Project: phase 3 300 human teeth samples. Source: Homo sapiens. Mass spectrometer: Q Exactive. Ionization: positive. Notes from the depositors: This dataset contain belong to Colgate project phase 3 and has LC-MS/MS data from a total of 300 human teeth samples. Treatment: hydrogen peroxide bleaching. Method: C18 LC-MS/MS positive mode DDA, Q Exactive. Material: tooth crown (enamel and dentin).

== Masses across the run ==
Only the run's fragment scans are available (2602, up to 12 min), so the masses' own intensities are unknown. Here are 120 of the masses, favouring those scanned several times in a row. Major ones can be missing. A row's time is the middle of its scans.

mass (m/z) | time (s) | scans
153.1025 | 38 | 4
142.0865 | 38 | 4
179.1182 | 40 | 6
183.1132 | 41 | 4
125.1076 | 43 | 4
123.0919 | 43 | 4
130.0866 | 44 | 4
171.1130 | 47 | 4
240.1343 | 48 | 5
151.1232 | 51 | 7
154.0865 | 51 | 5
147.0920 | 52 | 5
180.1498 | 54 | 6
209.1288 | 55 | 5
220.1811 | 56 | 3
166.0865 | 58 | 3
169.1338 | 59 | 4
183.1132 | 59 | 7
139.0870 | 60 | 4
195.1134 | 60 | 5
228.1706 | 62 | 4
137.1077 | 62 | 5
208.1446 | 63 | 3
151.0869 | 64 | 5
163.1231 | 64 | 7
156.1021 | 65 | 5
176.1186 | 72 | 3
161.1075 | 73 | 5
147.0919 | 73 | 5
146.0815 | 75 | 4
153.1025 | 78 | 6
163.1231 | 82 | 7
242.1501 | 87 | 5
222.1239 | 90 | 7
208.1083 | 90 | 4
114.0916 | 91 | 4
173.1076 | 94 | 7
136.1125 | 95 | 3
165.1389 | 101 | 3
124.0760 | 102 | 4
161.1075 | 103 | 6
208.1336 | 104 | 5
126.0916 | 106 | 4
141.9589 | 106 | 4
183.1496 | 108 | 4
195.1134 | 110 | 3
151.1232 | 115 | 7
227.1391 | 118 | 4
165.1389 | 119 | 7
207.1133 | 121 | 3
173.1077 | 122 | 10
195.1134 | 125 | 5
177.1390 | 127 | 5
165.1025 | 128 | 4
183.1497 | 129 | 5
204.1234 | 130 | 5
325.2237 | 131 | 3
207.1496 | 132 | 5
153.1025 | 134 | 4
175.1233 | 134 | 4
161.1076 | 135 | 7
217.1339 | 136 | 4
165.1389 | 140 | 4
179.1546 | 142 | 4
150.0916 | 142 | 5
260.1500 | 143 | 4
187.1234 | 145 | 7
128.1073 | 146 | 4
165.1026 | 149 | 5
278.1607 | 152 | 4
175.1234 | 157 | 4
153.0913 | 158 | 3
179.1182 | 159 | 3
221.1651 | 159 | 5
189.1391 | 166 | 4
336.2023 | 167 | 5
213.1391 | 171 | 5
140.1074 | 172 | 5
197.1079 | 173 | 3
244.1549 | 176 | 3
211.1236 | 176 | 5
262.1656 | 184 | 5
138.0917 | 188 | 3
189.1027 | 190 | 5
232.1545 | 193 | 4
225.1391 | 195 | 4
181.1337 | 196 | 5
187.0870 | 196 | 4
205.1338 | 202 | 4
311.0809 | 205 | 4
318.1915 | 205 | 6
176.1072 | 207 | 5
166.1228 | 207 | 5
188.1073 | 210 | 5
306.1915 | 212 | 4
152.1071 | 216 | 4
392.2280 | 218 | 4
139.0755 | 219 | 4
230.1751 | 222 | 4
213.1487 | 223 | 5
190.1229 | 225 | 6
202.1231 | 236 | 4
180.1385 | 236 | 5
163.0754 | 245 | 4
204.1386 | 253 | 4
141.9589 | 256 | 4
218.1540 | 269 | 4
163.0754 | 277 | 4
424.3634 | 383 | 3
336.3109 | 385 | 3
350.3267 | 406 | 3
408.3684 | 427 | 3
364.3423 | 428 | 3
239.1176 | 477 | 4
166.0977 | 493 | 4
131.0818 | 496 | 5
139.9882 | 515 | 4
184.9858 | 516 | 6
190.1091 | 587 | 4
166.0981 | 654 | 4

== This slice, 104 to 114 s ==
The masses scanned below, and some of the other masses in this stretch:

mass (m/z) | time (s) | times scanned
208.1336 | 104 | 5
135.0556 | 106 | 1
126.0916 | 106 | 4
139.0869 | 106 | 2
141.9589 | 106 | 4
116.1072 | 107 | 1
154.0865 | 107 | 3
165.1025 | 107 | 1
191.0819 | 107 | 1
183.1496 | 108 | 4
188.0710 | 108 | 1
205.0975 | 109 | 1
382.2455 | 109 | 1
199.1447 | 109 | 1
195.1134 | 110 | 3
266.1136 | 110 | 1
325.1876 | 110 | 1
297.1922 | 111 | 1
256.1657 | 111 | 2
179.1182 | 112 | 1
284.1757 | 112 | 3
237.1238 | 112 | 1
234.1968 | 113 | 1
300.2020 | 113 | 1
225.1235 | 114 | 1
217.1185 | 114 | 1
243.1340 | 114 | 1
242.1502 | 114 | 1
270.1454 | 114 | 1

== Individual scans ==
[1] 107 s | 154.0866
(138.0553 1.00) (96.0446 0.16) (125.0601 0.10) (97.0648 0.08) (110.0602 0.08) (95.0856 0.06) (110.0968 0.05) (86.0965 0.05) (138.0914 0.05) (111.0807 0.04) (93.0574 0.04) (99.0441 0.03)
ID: The ion is C8H12NO2+. Confidence 1.00.
Annotated peaks: 138.0553 = C7H8NO2+ loss of CH4; 125.0601 = C7H9O2+ loss of CH3N; 111.0807 = C7H11O+ loss of HNCO; 110.0968 = C7H12N+ loss of CO2; 110.0602 = C6H8NO+ loss of C2H4O; 97.0648 = C6H9O+ loss of C2H3NO; 96.0446 = C5H6NO+ loss of C3H6O; 95.0856 = C7H11+ loss of CHNO2

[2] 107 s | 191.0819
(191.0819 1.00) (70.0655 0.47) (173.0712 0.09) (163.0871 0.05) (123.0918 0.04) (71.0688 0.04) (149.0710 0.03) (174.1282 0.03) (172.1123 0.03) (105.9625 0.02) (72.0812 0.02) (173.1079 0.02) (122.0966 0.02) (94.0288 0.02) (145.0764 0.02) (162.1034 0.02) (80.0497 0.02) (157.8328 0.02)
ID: The ion is C10H11N2O2+. Confidence 0.96.
Annotated peaks: 191.0819 = precursor; 173.0712 = C10H9N2O+ loss of H2O; 163.0871 = C9H11N2O+ loss of CO; 149.0710 = C8H9N2O+ loss of C2H2O; 70.0655 = C4H8N+
Chance of each structure: 1,7-diazatricyclo[7.3.0.03,7]dodeca-3,5-diene-2,8-dione, O=C1c2cccn2C(=O)C2CCCN12 as [M+H]+: 0.18; 1-(1H-pyrrole-2-carbonyl)pyrrolidine-2-carboxylic acid, O=C(O)C1CCCN1C(=O)c1ccc[nH]1 as [M+H-H2O]+: 0.08; not listed: 0.74

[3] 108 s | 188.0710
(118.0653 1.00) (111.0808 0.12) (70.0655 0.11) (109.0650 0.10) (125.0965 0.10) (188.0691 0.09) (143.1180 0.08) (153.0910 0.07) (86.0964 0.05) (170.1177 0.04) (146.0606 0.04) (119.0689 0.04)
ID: The ion is C11H10NO2+. Confidence 0.93.
Annotated peaks: 188.0691 = precursor; 118.0653 = C8H8N+ loss of C3H2O2

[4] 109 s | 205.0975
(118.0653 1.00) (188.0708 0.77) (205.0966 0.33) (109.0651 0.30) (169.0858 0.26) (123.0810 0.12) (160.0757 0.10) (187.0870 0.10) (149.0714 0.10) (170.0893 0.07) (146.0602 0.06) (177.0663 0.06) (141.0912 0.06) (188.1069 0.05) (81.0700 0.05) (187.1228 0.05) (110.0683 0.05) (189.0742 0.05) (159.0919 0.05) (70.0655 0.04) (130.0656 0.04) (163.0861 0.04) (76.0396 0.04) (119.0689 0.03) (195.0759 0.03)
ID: The ion is C11H13N2O2+. Confidence 1.00.
Annotated peaks: 205.0966 = precursor; 188.0708 = C11H10NO2+ loss of NH3; 187.0870 = C11H11N2O+ loss of H2O; 177.0663 = C9H9N2O2+ loss of C2H4; 160.0757 = C10H10NO+ loss of CH3NO; 159.0919 = C10H11N2+ loss of CH2O2; 149.0714 = C8H9N2O+ loss of C3H4O; 146.0602 = C9H8NO+ loss of C2H5NO; 130.0656 = C9H8N+ loss of C2H5NO2; 123.0810 = C8H11O+ loss of C3H2N2O; 118.0653 = C8H8N+ loss of C3H5NO2; 109.0651 = C7H9O+ loss of C4H4N2O; 81.0700 = C6H9+; 70.0655 = C4H8N+

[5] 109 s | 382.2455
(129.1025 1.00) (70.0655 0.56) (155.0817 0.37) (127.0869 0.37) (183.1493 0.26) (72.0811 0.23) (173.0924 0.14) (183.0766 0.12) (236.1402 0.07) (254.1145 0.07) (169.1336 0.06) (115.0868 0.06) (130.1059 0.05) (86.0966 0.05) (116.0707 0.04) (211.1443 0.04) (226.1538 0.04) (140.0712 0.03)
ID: Ion C18H32N5O4+, likely [M+H]+ of C18H31N5O4; structure open. Confidence 0.72.
Annotated peaks: 254.1145 = C11H16N3O4+; 236.1402 = C12H18N3O2+; 183.1493 = C10H19N2O+; 183.0766 = C8H11N2O3+; 173.0924 = C7H13N2O3+; 169.1336 = C9H17N2O+; 155.0817 = C7H11N2O2+; 129.1025 = C6H13N2O+; 127.0869 = C6H11N2O+; 116.0707 = C5H10NO2+; 115.0868 = C5H11N2O+; 86.0966 = C5H12N+; 72.0811 = C4H10N+; 70.0655 = C4H8N+

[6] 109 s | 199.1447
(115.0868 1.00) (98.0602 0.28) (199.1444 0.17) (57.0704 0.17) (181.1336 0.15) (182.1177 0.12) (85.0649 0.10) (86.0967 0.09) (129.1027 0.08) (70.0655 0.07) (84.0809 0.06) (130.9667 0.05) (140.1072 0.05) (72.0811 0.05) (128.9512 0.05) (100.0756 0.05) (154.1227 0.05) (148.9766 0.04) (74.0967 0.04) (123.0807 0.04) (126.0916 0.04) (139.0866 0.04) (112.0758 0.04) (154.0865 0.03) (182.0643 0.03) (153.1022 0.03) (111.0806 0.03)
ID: The ion is C10H19N2O2+. Confidence 0.98.
Annotated peaks: 199.1444 = precursor; 182.1177 = C10H16NO2+ loss of NH3; 181.1336 = C10H17N2O+ loss of H2O; 154.1227 = C9H16NO+ loss of CH3NO; 140.1072 = C8H14NO+ loss of C2H5NO; 129.1027 = C6H13N2O+ loss of C4H6O; 115.0868 = C5H11N2O+ loss of C5H8O; 100.0756 = C5H10NO+ loss of C5H9NO; 98.0602 = C5H8NO+; 86.0967 = C5H12N+; 85.0649 = C5H9O+; 84.0809 = C5H10N+; 74.0967 = C4H12N+; 72.0811 = C4H10N+; 70.0655 = C4H8N+; 57.0704 = C4H9+

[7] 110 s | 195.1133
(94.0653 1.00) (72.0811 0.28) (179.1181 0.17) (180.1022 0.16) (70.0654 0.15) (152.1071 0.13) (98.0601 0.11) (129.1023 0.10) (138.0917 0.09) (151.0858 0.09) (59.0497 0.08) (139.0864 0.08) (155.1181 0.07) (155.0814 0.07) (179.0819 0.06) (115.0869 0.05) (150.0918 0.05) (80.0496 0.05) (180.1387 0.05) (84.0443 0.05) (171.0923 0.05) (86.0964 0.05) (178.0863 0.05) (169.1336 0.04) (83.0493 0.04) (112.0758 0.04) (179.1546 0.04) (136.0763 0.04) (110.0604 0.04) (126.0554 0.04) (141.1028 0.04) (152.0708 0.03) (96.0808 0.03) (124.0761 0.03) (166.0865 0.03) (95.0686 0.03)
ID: Best ion formula, uncertain: C10H15N2O2+. Confidence 0.64.
Annotated peaks: 179.0819 = C9H11N2O2+ loss of CH4; 178.0863 = C10H12NO2+ loss of NH3; 155.0814 = C7H11N2O2+ loss of C3H4; 152.1071 = C9H14NO+ loss of HNCO; 150.0918 = C9H12NO+ loss of CH3NO; 139.0864 = C7H11N2O+ loss of C3H4O; 138.0917 = C8H12NO+ loss of C2H3NO; 129.1023 = C6H13N2O+ loss of C4H2O; 115.0869 = C5H11N2O+ loss of C5H4O; 112.0758 = C6H10NO+ loss of C4H5NO; 98.0601 = C5H8NO+ loss of C5H7NO; 94.0653 = C6H8N+; 86.0964 = C5H12N+; 84.0443 = C4H6NO+; 83.0493 = C5H7O+; 80.0496 = C5H6N+; 72.0811 = C4H10N+; 70.0654 = C4H8N+; 59.0497 = C3H7O+

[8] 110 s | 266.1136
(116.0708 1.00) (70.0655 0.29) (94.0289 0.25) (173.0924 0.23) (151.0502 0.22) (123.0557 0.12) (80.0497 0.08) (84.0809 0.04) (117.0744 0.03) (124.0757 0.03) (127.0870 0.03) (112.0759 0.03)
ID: Ion C12H16N3O4+, likely [M+H]+ of C12H15N3O4; structure open. Confidence 0.98. Class: Carboxylic acids and derivatives.
Annotated peaks: 173.0924 = C7H13N2O3+ loss of C5H3NO; 151.0502 = C7H7N2O2+; 123.0557 = C6H7N2O+; 116.0708 = C5H10NO2+; 94.0289 = C5H4NO+; 80.0497 = C5H6N+; 70.0655 = C4H8N+
Chance of each structure for C12H15N3O4 [M+H]+: O=C(NCC(=O)N1CCCC1C(=O)O)c1ccc[nH]1 (in silico): 0.21; not listed: 0.79

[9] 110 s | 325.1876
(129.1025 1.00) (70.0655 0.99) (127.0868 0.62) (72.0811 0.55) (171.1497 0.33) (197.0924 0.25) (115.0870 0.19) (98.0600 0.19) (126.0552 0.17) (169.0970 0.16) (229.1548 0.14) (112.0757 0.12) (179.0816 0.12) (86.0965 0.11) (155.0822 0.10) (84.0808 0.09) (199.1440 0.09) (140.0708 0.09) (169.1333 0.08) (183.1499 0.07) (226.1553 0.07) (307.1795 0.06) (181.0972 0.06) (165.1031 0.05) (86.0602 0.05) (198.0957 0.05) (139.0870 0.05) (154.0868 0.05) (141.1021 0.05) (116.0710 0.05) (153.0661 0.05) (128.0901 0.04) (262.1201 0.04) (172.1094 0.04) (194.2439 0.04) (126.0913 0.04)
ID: Ion C15H25N4O4+, likely [M+H]+ of C15H24N4O4; structure open. Confidence 0.85.
Annotated peaks: 262.1201 = C13H16N3O3+; 229.1548 = C11H21N2O3+ loss of C4H4N2O; 226.1553 = C11H20N3O2+ loss of C4H5NO2; 199.1440 = C10H19N2O2+; 197.0924 = C9H13N2O3+; 183.1499 = C10H19N2O+; 181.0972 = C9H13N2O2+; 179.0816 = C9H11N2O2+; 171.1497 = C9H19N2O+; 169.1333 = C9H17N2O+; 169.0970 = C8H13N2O2+; 165.1031 = C9H13N2O+; 155.0822 = C7H11N2O2+; 154.0868 = C8H12NO2+; 153.0661 = C7H9N2O2+; 141.1021 = C7H13N2O+; 140.0708 = C7H10NO2+; 139.0870 = C7H11N2O+; 129.1025 = C6H13N2O+; 127.0868 = C6H11N2O+; 126.0552 = C6H8NO2+; 116.0710 = C5H10NO2+; 115.0870 = C5H11N2O+; 112.0757 = C6H10NO+; 98.0600 = C5H8NO+; 86.0965 = C5H12N+; 86.0602 = C4H8NO+; 84.0808 = C5H10N+; 72.0811 = C4H10N+; 70.0655 = C4H8N+
Chance of each structure for C15H24N4O4 [M+H]+: CC(NC(=O)C1CCCN1C=O)C(=O)NCC(=O)N1CCCC1 (in silico): 0.16; not listed: 0.84

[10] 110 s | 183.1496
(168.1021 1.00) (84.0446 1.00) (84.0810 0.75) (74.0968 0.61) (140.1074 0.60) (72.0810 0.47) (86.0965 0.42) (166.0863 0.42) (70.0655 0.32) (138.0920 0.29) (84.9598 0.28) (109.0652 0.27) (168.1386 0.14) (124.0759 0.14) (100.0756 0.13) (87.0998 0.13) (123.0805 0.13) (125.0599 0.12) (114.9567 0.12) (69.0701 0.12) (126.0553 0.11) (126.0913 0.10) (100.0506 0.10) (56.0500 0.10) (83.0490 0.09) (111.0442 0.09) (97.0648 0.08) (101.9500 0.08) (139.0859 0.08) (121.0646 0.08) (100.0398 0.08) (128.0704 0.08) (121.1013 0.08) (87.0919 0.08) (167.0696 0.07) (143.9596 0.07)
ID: Best ion formula, uncertain: C10H19N2O+. A better scan would help confirm this. Confidence 0.86.
Annotated peaks: 140.1074 = C8H14NO+ loss of C2H5N; 139.0859 = C7H11N2O+ loss of C3H8; 138.0920 = C8H12NO+ loss of C2H7N; 126.0913 = C7H12NO+ loss of C3H7N; 124.0759 = C7H10NO+ loss of C3H9N; 123.0805 = C8H11O+ loss of C2H8N2; 121.1013 = C9H13+ loss of CH6N2O; 109.0652 = C7H9O+ loss of C3H10N2; 100.0756 = C5H10NO+ loss of C5H9N; 97.0648 = C6H9O+ loss of C4H10N2; 87.0919 = C4H11N2+ loss of C6H8O; 86.0965 = C5H12N+ loss of C5H7NO; 84.0810 = C5H10N+ loss of C5H9NO; 84.0446 = C4H6NO+ loss of C6H13N; 83.0490 = C5H7O+; 74.0968 = C4H12N+; 72.0810 = C4H10N+; 70.0655 = C4H8N+; 69.0701 = C5H9+; 56.0500 = C3H6N+

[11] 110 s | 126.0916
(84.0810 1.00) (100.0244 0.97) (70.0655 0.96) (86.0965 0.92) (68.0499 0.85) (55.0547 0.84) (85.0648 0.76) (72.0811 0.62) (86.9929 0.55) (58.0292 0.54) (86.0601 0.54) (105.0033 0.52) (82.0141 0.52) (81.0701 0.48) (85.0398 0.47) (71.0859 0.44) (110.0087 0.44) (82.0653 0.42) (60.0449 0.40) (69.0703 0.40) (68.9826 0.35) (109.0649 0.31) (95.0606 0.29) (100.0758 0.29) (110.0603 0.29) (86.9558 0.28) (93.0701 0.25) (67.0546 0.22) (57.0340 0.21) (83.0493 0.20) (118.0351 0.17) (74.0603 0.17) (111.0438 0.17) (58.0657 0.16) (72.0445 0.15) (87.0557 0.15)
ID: Best ion formula, uncertain: C7H12NO+. Confidence 0.89.
Annotated peaks: 110.0603 = C6H8NO+ loss of CH4; 109.0649 = C7H9O+ loss of NH3; 100.0758 = C5H10NO+ loss of C2H2; 86.0601 = C4H8NO+ loss of C3H4; 85.0648 = C5H9O+ loss of C2H3N; 84.0810 = C5H10N+ loss of C2H2O; 83.0493 = C5H7O+ loss of C2H5N; 82.0653 = C5H8N+ loss of C2H4O; 81.0701 = C6H9+ loss of CH3NO; 74.0603 = C3H8NO+ loss of C4H4; 72.0811 = C4H10N+ loss of C3H2O; 72.0445 = C3H6NO+ loss of C4H6; 71.0859 = C5H11+ loss of C2HNO; 70.0655 = C4H8N+ loss of C3H4O; 69.0703 = C5H9+ loss of C2H3NO; 68.0499 = C4H6N+ loss of C3H6O; 67.0546 = C5H7+ loss of C2H5NO; 60.0449 = C2H6NO+ loss of C5H6; 58.0657 = C3H8N+ loss of C4H4O; 58.0292 = C2H4NO+ loss of C5H8; 57.0340 = C3H5O+ loss of C4H7N; 55.0547 = C4H7+ loss of C3H5NO

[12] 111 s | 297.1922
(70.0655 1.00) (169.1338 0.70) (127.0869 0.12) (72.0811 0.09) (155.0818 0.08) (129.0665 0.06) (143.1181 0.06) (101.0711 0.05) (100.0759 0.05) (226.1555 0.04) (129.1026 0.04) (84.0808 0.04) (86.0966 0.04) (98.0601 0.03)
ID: Best ion formula, uncertain: C14H25N4O3+. Confidence 0.77.
Annotated peaks: 226.1555 = C11H20N3O2+ loss of C3H5NO; 169.1338 = C9H17N2O+; 155.0818 = C7H11N2O2+; 143.1181 = C7H15N2O+; 129.1026 = C6H13N2O+; 129.0665 = C5H9N2O2+; 127.0869 = C6H11N2O+; 101.0711 = C4H9N2O+; 100.0759 = C5H10NO+; 72.0811 = C4H10N+; 70.0655 = C4H8N+

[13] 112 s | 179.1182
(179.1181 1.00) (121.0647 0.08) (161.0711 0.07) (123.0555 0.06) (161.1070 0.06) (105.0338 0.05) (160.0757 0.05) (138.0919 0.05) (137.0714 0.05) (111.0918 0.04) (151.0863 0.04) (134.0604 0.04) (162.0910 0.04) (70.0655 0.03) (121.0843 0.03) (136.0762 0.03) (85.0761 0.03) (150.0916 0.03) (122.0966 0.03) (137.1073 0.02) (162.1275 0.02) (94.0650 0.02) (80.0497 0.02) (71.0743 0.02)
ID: The ion is C10H15N2O+. Confidence 0.98.
Annotated peaks: 179.1181 = precursor; 162.0910 = C10H12NO+ loss of NH3; 161.1070 = C10H13N2+ loss of H2O; 151.0863 = C8H11N2O+ loss of C2H4; 150.0916 = C9H12NO+ loss of CH3N; 138.0919 = C8H12NO+ loss of C2H3N; 137.1073 = C8H13N2+ loss of C2H2O; 137.0714 = C7H9N2O+ loss of C3H6; 136.0762 = C8H10NO+ loss of C2H5N; 134.0604 = C8H8NO+ loss of C2H7N; 123.0555 = C6H7N2O+ loss of C4H8; 122.0966 = C8H12N+ loss of C2H3NO; 121.0647 = C8H9O+ loss of C2H6N2; 111.0918 = C6H11N2+ loss of C4H4O; 105.0338 = C7H5O+ loss of C3H10N2; 94.0650 = C6H8N+ loss of C4H7NO; 85.0761 = C4H9N2+ loss of C6H6O; 80.0497 = C5H6N+ loss of C5H9NO; 70.0655 = C4H8N+

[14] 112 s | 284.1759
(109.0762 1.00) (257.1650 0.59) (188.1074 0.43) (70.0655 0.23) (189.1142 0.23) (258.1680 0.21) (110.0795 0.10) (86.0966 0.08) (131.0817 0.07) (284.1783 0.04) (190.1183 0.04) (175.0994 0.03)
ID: The ion is C17H22N3O+. Confidence 0.96.
Annotated peaks: 284.1783 = precursor; 257.1650 = C16H21N2O+ loss of HCN; 188.1074 = C12H14NO+ loss of C5H8N2; 109.0762 = C6H9N2+; 86.0966 = C5H12N+; 70.0655 = C4H8N+

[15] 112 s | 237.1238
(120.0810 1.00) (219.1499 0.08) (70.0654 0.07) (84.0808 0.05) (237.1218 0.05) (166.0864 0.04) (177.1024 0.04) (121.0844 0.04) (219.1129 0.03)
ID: Ion C12H17N2O3+, likely [M+H]+ of C12H16N2O3; structure open. Confidence 0.93. Class: Carboxylic acids and derivatives.
Annotated peaks: 237.1218 = precursor; 166.0864 = C9H12NO2+ loss of C3H5NO; 120.0810 = C8H10N+; 84.0808 = C5H10N+; 70.0654 = C4H8N+
Chance of each structure for C12H16N2O3 [M+H]+: 2-(ethylcarbamoylamino)-3-phenylpropanoic acid, CCNC(=O)NC(Cc1ccccc1)C(=O)O: 0.14; Ala-phe, CC(N)C(=O)NC(Cc1ccccc1)C(=O)O: 0.11; beta-Ala-Phe, NCCC(=O)NC(Cc1ccccc1)C(=O)O: 0.05; not listed: 0.70

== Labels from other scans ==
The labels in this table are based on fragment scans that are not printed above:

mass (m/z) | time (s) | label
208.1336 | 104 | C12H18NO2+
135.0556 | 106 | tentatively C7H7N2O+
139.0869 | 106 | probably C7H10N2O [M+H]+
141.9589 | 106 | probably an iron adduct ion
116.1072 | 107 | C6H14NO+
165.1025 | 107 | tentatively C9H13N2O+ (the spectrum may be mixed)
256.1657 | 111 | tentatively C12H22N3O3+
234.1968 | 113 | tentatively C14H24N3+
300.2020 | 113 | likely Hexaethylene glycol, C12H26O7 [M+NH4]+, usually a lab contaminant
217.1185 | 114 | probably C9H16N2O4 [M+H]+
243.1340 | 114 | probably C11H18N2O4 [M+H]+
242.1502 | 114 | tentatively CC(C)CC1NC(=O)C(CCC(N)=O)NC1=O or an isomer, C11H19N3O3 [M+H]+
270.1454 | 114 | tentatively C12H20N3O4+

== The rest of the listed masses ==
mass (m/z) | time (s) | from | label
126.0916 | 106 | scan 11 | tentatively C7H12NO+
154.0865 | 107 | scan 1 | C8H12NO2+
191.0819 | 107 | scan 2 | C10H11N2O2+
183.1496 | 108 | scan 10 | tentatively C10H19N2O+
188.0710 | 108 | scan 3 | C11H10NO2+
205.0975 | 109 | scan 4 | C11H13N2O2+
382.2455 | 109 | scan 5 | probably C18H31N5O4 [M+H]+
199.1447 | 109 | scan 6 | C10H19N2O2+
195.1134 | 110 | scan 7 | tentatively C10H15N2O2+
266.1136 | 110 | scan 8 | probably C12H15N3O4 [M+H]+
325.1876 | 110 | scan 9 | probably C15H24N4O4 [M+H]+
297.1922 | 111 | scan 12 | tentatively C14H25N4O3+
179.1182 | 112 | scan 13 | C10H15N2O+
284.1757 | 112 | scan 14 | C17H22N3O+
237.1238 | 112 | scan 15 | probably C12H16N2O3 [M+H]+
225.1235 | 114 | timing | probably [M+H-NH3]+ of the molecule that gives 242.1502 (tentatively CC(C)CC1NC(=O)C(CCC(N)=O)NC1=O or an isomer)

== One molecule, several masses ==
- At 114 s, 2 masses probably come from one molecule, tentatively CC(C)CC1NC(=O)C(CCC(N)=O)NC1=O or an isomer (C11H19N3O3): 242.1502 [M+H]+ and 225.1235 [M+H-NH3]+.